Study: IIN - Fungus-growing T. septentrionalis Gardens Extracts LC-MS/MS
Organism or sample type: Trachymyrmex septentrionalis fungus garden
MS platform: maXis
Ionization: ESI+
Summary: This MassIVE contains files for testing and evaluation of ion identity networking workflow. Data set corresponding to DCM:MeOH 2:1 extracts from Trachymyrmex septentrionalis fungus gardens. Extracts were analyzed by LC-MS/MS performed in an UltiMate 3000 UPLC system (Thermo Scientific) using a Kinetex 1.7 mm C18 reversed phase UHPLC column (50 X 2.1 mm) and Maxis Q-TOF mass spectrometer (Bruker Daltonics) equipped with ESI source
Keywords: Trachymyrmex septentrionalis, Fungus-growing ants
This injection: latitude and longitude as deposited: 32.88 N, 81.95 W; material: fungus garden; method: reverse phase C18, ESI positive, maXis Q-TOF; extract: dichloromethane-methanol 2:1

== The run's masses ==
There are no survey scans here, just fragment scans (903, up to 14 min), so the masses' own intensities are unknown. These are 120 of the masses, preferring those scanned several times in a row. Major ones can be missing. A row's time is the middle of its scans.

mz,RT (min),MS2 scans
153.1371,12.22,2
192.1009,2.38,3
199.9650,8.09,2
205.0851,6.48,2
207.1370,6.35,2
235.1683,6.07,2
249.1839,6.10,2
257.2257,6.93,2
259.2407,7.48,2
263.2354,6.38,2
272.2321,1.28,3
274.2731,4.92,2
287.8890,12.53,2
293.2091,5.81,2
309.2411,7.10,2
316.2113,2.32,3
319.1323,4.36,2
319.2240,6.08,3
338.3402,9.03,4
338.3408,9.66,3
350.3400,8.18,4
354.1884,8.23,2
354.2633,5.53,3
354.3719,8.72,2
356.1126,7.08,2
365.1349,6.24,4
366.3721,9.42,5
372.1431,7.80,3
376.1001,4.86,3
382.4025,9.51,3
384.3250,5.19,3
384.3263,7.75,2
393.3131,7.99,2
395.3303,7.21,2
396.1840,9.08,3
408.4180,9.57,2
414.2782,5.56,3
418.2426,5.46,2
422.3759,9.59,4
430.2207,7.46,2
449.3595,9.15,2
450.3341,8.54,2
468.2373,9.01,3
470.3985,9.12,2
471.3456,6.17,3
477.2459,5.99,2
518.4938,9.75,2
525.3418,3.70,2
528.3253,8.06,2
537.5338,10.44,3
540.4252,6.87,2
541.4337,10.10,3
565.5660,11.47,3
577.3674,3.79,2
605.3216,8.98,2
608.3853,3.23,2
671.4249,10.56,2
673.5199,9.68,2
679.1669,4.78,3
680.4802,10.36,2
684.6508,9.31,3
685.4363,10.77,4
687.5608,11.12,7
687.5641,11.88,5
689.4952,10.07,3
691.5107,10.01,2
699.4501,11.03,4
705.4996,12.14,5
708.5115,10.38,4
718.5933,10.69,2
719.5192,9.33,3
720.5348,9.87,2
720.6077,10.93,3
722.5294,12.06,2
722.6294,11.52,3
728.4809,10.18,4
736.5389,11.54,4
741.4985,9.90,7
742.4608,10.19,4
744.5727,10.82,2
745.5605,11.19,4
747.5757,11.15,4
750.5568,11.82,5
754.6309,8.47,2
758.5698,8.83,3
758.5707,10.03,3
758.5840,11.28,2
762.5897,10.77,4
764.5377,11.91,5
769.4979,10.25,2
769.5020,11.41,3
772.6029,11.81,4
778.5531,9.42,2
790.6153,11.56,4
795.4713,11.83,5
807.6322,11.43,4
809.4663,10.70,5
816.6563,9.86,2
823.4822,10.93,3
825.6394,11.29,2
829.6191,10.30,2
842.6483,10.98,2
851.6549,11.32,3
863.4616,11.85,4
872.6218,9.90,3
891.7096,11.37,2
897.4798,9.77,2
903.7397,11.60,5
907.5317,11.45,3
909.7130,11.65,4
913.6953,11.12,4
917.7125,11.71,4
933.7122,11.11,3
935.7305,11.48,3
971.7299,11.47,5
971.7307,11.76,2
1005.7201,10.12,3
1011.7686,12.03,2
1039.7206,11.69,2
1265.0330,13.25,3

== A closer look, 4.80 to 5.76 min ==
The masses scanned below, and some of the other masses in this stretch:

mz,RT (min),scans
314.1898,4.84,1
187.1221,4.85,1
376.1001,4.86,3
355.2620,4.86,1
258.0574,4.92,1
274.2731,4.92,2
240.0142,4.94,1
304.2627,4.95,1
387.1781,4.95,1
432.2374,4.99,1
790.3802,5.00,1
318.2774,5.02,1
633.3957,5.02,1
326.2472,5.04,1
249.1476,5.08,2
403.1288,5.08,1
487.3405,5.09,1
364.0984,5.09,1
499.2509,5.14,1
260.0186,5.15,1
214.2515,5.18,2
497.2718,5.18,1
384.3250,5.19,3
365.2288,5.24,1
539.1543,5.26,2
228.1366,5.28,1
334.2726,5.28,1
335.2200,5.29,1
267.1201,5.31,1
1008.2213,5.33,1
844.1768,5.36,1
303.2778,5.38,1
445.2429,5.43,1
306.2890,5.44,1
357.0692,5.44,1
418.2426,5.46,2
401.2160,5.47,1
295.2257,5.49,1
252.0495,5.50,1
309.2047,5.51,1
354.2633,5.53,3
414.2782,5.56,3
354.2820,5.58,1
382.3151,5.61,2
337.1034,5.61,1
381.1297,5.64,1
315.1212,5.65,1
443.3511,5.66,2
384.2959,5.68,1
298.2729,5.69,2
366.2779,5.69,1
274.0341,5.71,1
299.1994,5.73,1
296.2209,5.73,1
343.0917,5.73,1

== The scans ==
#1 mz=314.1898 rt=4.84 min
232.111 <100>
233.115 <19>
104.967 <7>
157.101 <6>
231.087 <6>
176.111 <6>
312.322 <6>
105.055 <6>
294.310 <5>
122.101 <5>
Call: Tentative composition C23H24N+.
Peak formulas, by exact mass:
m/z 157.101 C12H13+
m/z 232.111 C17H14N+ loss of C6H10

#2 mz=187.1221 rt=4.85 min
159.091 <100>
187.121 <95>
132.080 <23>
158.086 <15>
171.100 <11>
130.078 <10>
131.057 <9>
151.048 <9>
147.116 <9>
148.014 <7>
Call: Likely formula C12H14N2 ([M+H]+, ion C12H15N2+).
Peak formulas, by exact mass:
m/z 132.080 C9H10N+ loss of C3H5N
m/z 147.116 C11H15+ loss of CN2
m/z 159.091 C10H11N2+ loss of C2H4
m/z 187.121 precursor
Chance of each structure for C12H14N2 [M+H]+:
C1=CCc2nc3c(nc2C1)CCCC3 (in silico): 0.11
not listed: 0.89

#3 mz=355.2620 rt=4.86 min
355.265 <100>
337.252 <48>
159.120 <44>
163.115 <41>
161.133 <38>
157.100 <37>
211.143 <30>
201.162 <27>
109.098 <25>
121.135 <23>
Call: Tentative composition C24H35O2+. Much of the strong signal is not assigned to this ion.

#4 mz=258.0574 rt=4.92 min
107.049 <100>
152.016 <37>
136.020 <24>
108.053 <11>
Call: Likely formula C14H11NO2S ([M+H]+, ion C14H12NO2S+). Class: Benzothiazoles.
Peak formulas, by exact mass:
m/z 107.049 C7H7O+
m/z 136.020 C7H6NS+
m/z 152.016 C7H6NOS+
Chance of each structure for C14H11NO2S [M+H]+:
O=c1sc2ccccc2n1Cc1ccc(O)cc1 (in silico): 0.17
not listed: 0.83

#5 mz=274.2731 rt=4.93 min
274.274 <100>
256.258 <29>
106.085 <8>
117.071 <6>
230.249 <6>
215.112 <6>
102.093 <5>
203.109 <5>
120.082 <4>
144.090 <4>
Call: Tentative composition C16H36NO2+.

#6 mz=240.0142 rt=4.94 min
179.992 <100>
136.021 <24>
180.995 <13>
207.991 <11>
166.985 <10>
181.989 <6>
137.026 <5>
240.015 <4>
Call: Precursor loses C2H4O2 to 179.992. Ranked ion formulas (unconfirmed): C10H10NO2S2+ 0.60. If right, neutral C10H9NO2S2, [M+H]+. If C10H10NO2S2+: assigned product ions: 179.992 C8H6NS2+, 136.021 C7H6NS+.

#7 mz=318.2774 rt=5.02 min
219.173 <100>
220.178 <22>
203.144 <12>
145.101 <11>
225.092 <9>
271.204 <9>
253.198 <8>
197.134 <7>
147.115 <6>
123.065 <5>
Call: Tentative composition C21H36NO+.
Peak formulas, by exact mass:
m/z 145.101 C11H13+
m/z 203.144 C14H19O+
m/z 219.173 C15H23O+ loss of C6H13N

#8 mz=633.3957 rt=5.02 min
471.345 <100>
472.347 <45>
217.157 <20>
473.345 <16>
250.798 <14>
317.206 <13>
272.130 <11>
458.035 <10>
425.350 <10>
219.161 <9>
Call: Likely formula C36H56O9 ([M+H]+, ion C36H57O9+). Class: Prenol lipids. This scan alone may not settle the call.
Peak formulas, by exact mass:
m/z 217.157 C15H21O+
m/z 471.345 C30H47O4+
Chance of each structure for C36H56O9 [M+H]+:
CC1(C(=O)OC2OC(CO)C(O)C(O)C2O)CCC2(C)CCC3(C)C(=CC(=O)C4C5(C)CCC(O)C(C)(C)C5CCC43C)C2C1: 0.19
CC1(C)CCC2(C(=O)OC3OC(CO)C(O)C(O)C3O)CCC3(C)C(=CC(=O)C4C5(C)CCC(O)C(C)(C)C5CCC43C)C2C1: 0.12
not listed: 0.69

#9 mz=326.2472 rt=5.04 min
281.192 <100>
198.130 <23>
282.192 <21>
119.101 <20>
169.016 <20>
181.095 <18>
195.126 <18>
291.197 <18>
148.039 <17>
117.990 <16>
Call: Ranked ion formulas (unconfirmed): C22H32NO+ 0.29.

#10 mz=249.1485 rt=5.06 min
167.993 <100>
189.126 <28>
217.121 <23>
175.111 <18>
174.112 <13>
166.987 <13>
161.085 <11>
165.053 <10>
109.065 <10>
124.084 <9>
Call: Tentative composition C15H21O3+. Much of the strong signal is not assigned to this ion.

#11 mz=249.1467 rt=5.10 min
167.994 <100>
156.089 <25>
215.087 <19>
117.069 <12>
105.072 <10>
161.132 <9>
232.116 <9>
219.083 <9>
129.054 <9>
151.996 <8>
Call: Tentative composition C15H21O3+. This scan alone may not settle the call. Much of the strong signal is not assigned to this ion.

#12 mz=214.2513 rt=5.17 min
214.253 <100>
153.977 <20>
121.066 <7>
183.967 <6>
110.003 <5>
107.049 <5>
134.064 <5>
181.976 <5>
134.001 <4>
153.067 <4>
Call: Tentative composition C14H32N+. This scan alone may not settle the call.

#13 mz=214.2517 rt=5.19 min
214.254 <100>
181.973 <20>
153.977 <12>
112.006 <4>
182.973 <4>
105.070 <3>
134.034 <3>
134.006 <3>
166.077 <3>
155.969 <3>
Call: Tentative composition C14H32N+. This scan alone may not settle the call.

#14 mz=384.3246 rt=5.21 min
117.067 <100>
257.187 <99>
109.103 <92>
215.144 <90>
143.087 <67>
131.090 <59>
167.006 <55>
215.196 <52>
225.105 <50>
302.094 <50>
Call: Unassigned.

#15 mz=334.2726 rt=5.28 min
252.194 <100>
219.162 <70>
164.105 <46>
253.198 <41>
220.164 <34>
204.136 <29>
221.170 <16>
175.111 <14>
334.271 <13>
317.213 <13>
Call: Tentative composition C21H36NO2+.

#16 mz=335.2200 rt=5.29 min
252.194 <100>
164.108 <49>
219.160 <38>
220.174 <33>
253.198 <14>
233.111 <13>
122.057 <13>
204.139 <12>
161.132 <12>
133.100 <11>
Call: Tentative composition C20H31O4+. This scan alone may not settle the call. Much of the strong signal is not assigned to this ion.

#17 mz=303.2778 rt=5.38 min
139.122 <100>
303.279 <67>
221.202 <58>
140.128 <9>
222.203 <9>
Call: Tentative composition C20H35N2+.
Peak formulas, by exact mass:
m/z 139.122 C8H15N2+
m/z 221.202 C14H25N2+ loss of C6H10
m/z 303.279 precursor
Chance of each structure for C20H34N2 [M+H]+:
N,N'-dicyclohexyloct-2-ynimidamide, CCCCCC#CC(=NC1CCCCC1)NC1CCCCC1: 0.13
CC1(C)C(=NC2CCCCC2)C(C)(C)C1=NC1CCCCC1: 0.07
not listed: 0.80

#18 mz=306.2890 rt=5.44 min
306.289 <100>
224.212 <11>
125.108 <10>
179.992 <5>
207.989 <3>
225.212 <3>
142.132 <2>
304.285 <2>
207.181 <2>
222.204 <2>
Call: Small ions: 125.108 C7H13N2+.

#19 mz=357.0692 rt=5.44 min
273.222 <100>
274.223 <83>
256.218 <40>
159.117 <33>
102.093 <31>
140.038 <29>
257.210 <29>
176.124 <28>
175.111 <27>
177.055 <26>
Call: Small ions: 102.093 C5H12NO+.

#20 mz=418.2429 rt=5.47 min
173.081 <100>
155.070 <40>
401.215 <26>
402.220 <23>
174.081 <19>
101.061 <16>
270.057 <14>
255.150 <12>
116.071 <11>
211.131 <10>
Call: Precursor loses NH3 to 401.215. Small ions: 116.071 C5H10NO2+.

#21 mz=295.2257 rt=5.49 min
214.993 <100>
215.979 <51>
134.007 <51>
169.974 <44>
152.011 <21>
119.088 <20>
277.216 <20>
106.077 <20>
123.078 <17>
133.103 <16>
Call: Tentative composition C18H31O3+. Much of the strong signal is not assigned to this ion.

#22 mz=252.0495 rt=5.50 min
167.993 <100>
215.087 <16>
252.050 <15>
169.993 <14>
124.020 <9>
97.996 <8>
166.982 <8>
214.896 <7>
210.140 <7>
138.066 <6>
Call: Tentative composition C12H14NOS2+. This scan alone may not settle the call.
Peak formulas, by exact mass:
m/z 124.020 C6H6NS+
m/z 167.993 C7H6NS2+ loss of C5H8O
m/z 252.050 precursor

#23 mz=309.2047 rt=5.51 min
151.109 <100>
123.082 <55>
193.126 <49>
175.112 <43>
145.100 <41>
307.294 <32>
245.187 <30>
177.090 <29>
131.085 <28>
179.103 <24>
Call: Small ions: 131.085 C10H11+.

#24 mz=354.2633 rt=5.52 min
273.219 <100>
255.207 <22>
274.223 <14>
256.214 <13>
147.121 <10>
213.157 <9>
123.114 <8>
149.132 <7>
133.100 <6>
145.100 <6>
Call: Likely formula C20H32O4 ([M+NH4]+, ion C20H36NO4+).
Peak formulas, by exact mass:
m/z 133.100 C10H13+
m/z 145.100 C11H13+
m/z 149.132 C11H17+
m/z 273.219 C19H29O+

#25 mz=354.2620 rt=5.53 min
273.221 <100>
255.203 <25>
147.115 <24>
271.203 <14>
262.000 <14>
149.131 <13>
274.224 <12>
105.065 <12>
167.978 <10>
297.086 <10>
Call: Tentative composition C20H36NO4+.
Peak formulas, by exact mass:
m/z 147.115 C11H15+
m/z 271.203 C19H27O+
m/z 273.221 C19H29O+

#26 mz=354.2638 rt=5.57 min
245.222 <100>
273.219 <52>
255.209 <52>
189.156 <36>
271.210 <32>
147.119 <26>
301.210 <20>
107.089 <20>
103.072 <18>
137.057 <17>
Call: Tentative composition C20H36NO4+. Much of the strong signal is not assigned to this ion.

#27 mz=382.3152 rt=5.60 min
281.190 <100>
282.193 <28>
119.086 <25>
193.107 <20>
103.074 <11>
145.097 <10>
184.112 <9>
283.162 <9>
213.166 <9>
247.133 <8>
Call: Small ions: 119.086 C9H11+.

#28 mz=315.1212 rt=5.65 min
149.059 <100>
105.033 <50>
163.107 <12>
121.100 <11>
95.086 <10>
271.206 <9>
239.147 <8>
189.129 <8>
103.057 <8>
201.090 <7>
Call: Likely Diethylene glycol dibenzoate, O=C(OCCOCCOC(=O)c1ccccc1)c1ccccc1 (C18H18O5, [M+H]+).
Peak formulas, by exact mass:
m/z 95.086 C7H11+
m/z 105.033 C7H5O+ benzoyl
m/z 121.100 C9H13+
m/z 149.059 C9H9O2+ (piece *CCOC(=O)c1ccccc1)
m/z 201.090 C13H13O2+
Chance of each structure for C18H18O5 [M+H]+:
Diethylene glycol dibenzoate, O=C(OCCOCCOC(=O)c1ccccc1)c1ccccc1: 0.80
not listed: 0.20

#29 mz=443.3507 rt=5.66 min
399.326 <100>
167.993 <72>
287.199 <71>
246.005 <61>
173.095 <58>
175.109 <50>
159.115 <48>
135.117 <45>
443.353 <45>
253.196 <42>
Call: Ion formula C29H47O3+; adduct and structure open. Much of the strong signal is not assigned to this ion.

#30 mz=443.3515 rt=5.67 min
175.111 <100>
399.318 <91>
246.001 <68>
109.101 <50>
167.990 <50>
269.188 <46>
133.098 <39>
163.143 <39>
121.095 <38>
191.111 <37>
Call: Ion formula C29H47O3+; adduct and structure open. Much of the strong signal is not assigned to this ion.

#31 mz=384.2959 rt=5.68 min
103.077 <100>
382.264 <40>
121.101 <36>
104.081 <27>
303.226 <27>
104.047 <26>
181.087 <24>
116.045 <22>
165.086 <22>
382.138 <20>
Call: Small ions: 121.101 C9H13+.

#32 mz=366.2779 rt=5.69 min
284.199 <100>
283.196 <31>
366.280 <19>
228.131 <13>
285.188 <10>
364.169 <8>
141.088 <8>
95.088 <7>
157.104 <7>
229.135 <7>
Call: Tentative composition C25H36NO+.
Peak formulas, by exact mass:
m/z 284.199 C19H26NO+ loss of C6H10
m/z 366.280 precursor

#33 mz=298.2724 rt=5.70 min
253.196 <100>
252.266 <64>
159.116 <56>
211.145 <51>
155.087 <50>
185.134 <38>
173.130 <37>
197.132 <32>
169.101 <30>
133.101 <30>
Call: Tentative composition C18H36NO2+. Much of the strong signal is not assigned to this ion.

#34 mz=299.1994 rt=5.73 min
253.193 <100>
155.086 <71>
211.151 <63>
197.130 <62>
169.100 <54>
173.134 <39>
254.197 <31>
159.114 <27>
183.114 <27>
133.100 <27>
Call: Likely formula C20H26O2 ([M+H]+, ion C20H27O2+).

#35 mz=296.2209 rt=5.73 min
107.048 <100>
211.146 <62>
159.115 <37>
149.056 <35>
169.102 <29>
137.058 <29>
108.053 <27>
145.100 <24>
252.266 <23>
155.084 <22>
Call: Tentative composition C17H30NO3+. Much of the strong signal is not assigned to this ion.

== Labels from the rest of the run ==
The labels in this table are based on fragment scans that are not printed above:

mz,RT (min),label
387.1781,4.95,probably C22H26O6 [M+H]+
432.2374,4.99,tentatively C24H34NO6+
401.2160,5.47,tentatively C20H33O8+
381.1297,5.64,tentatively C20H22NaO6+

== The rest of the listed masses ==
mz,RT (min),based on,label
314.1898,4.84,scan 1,tentatively C23H24N+
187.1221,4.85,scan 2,probably C12H14N2 [M+H]+
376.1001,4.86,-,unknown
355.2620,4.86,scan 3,tentatively C24H35O2+ (the spectrum may be mixed)
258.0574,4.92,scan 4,probably C14H11NO2S [M+H]+
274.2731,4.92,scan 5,tentatively C16H36NO2+
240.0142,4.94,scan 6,unknown
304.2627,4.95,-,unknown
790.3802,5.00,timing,probably [2M+NH4]+ of the molecule that gives 387.1781 (C22H26O6)
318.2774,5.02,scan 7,tentatively C21H36NO+
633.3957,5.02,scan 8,probably C36H56O9 [M+H]+
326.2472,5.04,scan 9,unknown
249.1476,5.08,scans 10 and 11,tentatively C15H21O3+ (the spectrum may be mixed)
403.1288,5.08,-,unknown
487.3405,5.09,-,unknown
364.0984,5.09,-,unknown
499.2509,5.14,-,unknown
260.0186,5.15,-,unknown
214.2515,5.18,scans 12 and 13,tentatively C14H32N+
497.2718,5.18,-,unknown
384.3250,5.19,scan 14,unknown
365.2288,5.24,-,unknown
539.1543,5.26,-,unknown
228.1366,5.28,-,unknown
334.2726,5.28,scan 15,tentatively C21H36NO2+
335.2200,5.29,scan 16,tentatively C20H31O4+ (the spectrum may be mixed)
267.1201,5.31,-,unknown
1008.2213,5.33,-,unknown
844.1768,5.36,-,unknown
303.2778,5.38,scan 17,tentatively C20H35N2+
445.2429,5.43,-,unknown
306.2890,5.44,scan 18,unknown
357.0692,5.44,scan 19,unknown
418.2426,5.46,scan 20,unknown
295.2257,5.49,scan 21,tentatively C18H31O3+ (the spectrum may be mixed)
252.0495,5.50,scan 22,tentatively C12H14NOS2+
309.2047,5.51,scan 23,unknown
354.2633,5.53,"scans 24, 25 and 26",probably C20H32O4 [M+NH4]+
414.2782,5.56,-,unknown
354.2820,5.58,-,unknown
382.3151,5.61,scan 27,unknown
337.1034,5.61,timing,"probably [M+Na]+ of the molecule that gives 315.1212 (likely Diethylene glycol dibenzoate), usually a lab contaminant"
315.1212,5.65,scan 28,"likely Diethylene glycol dibenzoate, C18H18O5 [M+H]+, usually a lab contaminant"
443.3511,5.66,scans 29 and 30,probably C29H47O3+ (the spectrum may be mixed)
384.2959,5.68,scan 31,unknown
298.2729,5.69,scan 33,tentatively C18H36NO2+ (the spectrum may be mixed)
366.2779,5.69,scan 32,tentatively C25H36NO+
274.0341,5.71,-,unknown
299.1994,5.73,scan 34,probably C20H26O2 [M+H]+
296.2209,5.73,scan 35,tentatively C17H30NO3+ (the spectrum may be mixed)
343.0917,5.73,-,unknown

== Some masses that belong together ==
- At 4.95 min, 2 masses probably come from one molecule, C22H26O6: 387.1781 [M+H]+ and 790.3802 [2M+NH4]+.
- At 5.65 min, 2 masses probably come from one molecule, likely Diethylene glycol dibenzoate (C18H18O5), usually a lab contaminant: 315.1212 [M+H]+ and 337.1034 [M+Na]+.